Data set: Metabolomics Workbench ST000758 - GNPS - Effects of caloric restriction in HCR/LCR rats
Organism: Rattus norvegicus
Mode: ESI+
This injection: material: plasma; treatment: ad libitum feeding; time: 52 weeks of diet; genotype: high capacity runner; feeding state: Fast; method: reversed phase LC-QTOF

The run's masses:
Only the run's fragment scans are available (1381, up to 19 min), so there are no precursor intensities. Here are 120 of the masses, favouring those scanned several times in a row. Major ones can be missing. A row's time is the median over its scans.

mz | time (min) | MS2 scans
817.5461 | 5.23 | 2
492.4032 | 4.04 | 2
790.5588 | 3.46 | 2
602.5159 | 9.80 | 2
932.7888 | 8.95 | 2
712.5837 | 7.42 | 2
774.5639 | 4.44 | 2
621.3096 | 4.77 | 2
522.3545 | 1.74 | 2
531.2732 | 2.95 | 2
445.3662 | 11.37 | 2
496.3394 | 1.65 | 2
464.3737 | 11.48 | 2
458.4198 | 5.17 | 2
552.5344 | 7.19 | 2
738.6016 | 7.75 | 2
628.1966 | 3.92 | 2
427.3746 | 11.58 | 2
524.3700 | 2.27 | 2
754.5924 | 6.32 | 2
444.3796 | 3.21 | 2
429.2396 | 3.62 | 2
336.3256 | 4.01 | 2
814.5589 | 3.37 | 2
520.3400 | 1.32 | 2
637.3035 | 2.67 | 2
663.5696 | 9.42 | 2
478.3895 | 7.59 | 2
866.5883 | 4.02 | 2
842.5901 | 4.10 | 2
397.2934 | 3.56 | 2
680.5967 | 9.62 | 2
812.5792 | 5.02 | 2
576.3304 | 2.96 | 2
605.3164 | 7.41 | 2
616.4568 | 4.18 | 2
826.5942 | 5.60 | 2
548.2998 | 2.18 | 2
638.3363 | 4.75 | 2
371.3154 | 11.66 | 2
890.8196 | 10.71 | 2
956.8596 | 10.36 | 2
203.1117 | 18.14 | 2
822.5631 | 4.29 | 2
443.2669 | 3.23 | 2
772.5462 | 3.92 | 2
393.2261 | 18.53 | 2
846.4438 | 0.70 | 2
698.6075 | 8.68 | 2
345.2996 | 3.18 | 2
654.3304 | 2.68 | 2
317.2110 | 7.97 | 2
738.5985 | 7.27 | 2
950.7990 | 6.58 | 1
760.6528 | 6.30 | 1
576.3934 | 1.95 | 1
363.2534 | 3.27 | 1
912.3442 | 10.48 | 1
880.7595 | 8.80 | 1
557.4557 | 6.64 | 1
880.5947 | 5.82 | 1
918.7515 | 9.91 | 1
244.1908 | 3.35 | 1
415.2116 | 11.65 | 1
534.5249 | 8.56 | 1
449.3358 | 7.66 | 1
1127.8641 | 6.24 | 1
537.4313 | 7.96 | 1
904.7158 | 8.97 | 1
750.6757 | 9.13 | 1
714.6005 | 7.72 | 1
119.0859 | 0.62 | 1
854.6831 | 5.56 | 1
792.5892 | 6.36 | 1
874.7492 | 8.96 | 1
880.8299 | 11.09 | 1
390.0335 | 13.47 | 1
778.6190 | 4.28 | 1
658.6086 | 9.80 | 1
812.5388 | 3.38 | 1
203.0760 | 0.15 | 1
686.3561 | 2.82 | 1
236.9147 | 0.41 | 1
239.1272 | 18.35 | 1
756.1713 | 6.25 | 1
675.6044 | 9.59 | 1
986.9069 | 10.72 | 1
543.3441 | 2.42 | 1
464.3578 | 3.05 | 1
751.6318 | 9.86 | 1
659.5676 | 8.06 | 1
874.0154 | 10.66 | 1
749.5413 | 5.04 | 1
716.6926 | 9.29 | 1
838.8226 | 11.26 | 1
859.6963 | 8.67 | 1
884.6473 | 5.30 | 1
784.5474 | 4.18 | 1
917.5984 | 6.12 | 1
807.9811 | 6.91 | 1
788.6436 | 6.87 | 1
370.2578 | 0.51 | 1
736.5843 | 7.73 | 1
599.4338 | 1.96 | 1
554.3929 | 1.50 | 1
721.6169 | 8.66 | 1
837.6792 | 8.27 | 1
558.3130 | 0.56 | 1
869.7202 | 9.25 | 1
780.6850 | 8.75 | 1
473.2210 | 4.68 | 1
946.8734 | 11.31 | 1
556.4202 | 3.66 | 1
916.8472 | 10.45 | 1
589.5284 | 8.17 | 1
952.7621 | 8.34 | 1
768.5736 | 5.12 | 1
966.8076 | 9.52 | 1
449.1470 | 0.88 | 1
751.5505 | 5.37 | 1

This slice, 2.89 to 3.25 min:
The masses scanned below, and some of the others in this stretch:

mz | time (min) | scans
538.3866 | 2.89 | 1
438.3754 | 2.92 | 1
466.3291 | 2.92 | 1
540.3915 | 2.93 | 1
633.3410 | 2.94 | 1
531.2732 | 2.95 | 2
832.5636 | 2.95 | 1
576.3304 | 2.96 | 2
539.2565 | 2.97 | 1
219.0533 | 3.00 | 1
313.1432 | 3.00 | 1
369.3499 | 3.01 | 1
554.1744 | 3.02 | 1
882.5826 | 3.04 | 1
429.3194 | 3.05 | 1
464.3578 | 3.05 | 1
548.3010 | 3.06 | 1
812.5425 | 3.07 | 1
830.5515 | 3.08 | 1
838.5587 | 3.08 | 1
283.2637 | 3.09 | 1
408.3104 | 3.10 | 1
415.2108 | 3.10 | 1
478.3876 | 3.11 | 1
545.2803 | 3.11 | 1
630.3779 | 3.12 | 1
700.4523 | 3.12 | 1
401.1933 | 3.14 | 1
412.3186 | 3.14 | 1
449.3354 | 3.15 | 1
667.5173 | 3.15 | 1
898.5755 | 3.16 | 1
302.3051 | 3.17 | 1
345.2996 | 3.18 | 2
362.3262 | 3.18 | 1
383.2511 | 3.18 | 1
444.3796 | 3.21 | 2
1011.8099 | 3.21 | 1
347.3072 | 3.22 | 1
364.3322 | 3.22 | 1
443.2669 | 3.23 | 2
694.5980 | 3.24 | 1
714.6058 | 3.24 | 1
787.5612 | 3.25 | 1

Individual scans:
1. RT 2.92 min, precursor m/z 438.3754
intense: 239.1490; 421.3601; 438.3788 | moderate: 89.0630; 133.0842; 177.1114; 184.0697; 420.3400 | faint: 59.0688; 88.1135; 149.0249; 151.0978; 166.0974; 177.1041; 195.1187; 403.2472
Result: Best ion formula, uncertain: C23H52NO6+. A better scan would help confirm this.

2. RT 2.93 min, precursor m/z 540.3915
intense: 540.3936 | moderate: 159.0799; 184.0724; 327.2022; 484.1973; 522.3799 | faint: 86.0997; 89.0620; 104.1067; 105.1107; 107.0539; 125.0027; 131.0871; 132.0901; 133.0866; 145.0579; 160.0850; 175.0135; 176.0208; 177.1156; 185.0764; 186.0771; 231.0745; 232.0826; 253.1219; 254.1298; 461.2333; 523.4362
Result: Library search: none. Formula: undetermined. Fragments with one fitting formula: 133.0866 C6H13O3+, 104.1067 C5H14NO+. Possible markers: 133.0866 (polyethylene glycol unit), 104.1067 (choline).

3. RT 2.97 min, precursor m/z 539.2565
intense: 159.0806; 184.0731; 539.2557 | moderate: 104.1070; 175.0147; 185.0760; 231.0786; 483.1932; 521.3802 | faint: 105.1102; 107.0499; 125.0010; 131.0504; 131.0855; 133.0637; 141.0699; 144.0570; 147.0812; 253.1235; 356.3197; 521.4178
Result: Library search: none. Formula: undetermined. Fragments with one fitting formula: 131.0855 C10H11+, 107.0499 C7H7O+, 104.1070 C5H14NO+. Possible markers: 104.1070 (choline).

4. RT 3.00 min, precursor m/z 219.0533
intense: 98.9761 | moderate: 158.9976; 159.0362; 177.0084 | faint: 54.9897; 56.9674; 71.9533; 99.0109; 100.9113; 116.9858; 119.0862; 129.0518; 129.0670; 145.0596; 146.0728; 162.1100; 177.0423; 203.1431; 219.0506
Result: Reads as metal adduct ion.

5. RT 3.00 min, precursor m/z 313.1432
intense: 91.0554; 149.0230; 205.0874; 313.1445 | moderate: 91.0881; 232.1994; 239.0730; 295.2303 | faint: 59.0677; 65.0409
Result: Likely Benzyl butyl phthalate, CCCCOC(=O)c1ccccc1C(=O)OCc1ccccc1 or a close isomer (C19H20O4, [M+H]+). Likely class: Benzene and substituted derivatives.
Structure candidates for C19H20O4 [M+H]+, most likely first:
Benzyl butyl phthalate, CCCCOC(=O)c1ccccc1C(=O)OCc1ccccc1: 0.44
not listed: 0.56
Annotated peaks:
91.0554: C7H7+
149.0230: C8H5O3+
205.0874: C12H13O3+
313.1445: precursor

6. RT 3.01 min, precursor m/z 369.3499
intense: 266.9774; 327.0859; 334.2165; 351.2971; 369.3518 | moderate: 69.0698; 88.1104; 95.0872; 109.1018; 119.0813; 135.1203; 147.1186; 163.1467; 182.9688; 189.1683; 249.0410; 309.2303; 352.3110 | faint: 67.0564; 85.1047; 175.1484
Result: Best ion formula, uncertain: C27H45+. A better scan would help confirm this.

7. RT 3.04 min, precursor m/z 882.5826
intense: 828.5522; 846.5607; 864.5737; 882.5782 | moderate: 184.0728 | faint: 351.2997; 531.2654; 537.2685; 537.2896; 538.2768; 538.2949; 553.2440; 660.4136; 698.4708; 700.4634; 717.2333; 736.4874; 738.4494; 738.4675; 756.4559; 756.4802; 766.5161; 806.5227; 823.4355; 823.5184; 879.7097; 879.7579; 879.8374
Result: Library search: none. Formula: undetermined. Mass differences fit H2O to 864.5737, 3 H2O to 828.5522.

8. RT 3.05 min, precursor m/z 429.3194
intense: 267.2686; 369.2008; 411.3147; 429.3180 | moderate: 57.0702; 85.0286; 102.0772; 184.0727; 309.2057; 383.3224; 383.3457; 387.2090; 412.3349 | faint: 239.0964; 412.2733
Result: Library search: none. Formula: undetermined. Mass differences fit C6H10O5 to 267.2686. Fragments with one fitting formula: 85.0286 C4H5O2+, 57.0702 C4H9+.

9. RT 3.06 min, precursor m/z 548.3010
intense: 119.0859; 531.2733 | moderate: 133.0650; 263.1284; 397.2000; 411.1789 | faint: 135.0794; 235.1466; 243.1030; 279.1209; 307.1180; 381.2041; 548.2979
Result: Likely formula C33H38O6 ([M+NH4]+, ion C33H42NO6+).
Annotated peaks:
119.0859: C9H11+
133.0650: C9H9O+
263.1284: C15H19O4+
397.2000: C24H29O5+
531.2733: C33H39O6+
548.2979: precursor

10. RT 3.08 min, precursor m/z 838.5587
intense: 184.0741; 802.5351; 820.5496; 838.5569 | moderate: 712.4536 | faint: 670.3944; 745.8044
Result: A weak lead: PC 38:6;O2, C46H80NO10P, [M+H]+.
Annotated peaks:
184.0741: C5H15NO4P+
712.4536: C38H67NO9P+
820.5496: C46H79NO9P+
838.5569: precursor

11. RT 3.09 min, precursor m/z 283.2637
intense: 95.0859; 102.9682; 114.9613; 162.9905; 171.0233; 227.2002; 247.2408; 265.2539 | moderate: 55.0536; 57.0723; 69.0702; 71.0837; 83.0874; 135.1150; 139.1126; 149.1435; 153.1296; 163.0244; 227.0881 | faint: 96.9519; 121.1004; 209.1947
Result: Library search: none. Formula: undetermined. Mass differences fit H2O to 265.2539. Fragments with one fitting formula: 139.1126 C9H15O+, 95.0859 C7H11+, 69.0702 C5H9+, 55.0536 C4H7+.

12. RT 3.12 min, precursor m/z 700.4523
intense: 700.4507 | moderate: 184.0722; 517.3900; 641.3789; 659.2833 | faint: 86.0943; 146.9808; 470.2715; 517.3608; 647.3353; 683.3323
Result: A weak lead: PC 27:1;O, C35H68NO9P, [M+Na]+.
Annotated peaks:
641.3789: C32H59NaO9P+
700.4507: precursor

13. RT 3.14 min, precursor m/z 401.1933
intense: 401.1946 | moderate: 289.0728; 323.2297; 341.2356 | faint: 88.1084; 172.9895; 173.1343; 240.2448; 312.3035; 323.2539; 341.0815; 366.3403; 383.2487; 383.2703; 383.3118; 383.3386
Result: Best ion formula, uncertain: C21H30NaO6+. A better scan would help confirm this.

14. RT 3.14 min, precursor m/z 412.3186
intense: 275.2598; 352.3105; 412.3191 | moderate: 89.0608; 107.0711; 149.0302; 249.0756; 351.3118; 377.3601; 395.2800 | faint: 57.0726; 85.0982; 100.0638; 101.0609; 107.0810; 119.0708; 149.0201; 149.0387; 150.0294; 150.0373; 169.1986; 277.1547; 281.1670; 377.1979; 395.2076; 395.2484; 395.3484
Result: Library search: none. Formula: undetermined. Fragments with one fitting formula: 107.0711 C4H11O3+, 89.0608 C4H9O2+.

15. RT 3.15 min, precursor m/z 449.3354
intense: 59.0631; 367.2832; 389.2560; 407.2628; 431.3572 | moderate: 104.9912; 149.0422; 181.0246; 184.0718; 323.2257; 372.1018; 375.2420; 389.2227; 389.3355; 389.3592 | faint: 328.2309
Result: Best ion formula, uncertain: C26H45N2O4+. Another ion of the same compound would help confirm this.

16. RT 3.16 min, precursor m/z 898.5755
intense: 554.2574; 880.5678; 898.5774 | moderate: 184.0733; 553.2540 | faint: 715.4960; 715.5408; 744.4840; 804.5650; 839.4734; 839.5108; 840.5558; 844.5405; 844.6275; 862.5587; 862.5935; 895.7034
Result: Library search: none. Formula: undetermined. Mass differences fit H2O to 880.5678, 2 H2O to 862.5587.

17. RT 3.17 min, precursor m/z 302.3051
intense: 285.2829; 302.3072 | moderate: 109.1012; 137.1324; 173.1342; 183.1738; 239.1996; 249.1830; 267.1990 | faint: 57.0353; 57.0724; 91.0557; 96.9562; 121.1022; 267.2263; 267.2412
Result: Best ion formula, uncertain: C18H40NO2+.

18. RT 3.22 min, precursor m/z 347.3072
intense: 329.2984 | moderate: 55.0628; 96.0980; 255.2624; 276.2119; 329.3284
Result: Tentatively didecylphosphinic acid, CCCCCCCCCCP(=O)(O)CCCCCCCCCC or a related isomer (C20H43O2P, [M+H]+).

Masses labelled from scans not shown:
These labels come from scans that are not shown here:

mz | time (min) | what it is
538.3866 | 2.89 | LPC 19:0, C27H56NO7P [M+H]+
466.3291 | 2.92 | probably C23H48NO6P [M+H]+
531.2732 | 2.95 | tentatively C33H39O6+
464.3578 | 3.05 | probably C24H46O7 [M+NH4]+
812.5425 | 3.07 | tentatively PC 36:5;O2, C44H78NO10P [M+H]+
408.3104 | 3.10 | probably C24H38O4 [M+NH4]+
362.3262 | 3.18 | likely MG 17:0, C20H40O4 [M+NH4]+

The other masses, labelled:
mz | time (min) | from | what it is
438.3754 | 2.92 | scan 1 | tentatively C23H52NO6+
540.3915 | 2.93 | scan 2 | unknown
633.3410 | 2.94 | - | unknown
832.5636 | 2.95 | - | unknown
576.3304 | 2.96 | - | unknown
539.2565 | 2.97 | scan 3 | unknown
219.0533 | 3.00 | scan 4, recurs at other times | probably a metal adduct ion (perhaps background, or a peak's tail)
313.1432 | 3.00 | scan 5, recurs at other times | likely Benzyl butyl phthalate or an isomer, C19H20O4 [M+H]+, usually a lab contaminant (perhaps background, or a peak's tail)
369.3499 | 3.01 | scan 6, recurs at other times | tentatively C27H45+ (perhaps background, or a peak's tail)
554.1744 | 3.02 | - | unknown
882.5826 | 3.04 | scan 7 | unknown
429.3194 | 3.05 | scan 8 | unknown
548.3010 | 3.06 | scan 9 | probably C33H38O6 [M+NH4]+
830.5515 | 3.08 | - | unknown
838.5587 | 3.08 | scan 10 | tentatively PC 38:6;O2, C46H80NO10P [M+H]+
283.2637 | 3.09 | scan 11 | unknown
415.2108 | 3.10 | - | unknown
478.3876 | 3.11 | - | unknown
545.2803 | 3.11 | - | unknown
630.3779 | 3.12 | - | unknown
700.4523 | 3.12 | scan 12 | tentatively PC 27:1;O, C35H68NO9P [M+Na]+
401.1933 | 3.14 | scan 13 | tentatively C21H30NaO6+
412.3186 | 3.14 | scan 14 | unknown
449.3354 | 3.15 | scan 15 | tentatively C26H45N2O4+
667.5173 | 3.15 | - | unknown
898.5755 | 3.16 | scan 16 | unknown
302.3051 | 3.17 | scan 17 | tentatively C18H40NO2+
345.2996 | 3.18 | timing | probably [M+H]+ of the molecule that gives 362.3262 (likely MG 17:0)
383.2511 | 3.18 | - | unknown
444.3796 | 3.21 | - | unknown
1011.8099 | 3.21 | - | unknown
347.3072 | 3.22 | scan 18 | tentatively didecylphosphinic acid or an isomer, C20H43O2P [M+H]+, usually a lab contaminant
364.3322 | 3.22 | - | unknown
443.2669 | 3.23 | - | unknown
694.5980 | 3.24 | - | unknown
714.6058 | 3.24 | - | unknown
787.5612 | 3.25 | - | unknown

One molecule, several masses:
- At 3.18 min, 2 masses probably come from one molecule, likely MG 17:0 (C20H40O4): 362.3262 [M+NH4]+ and 345.2996 [M+H]+.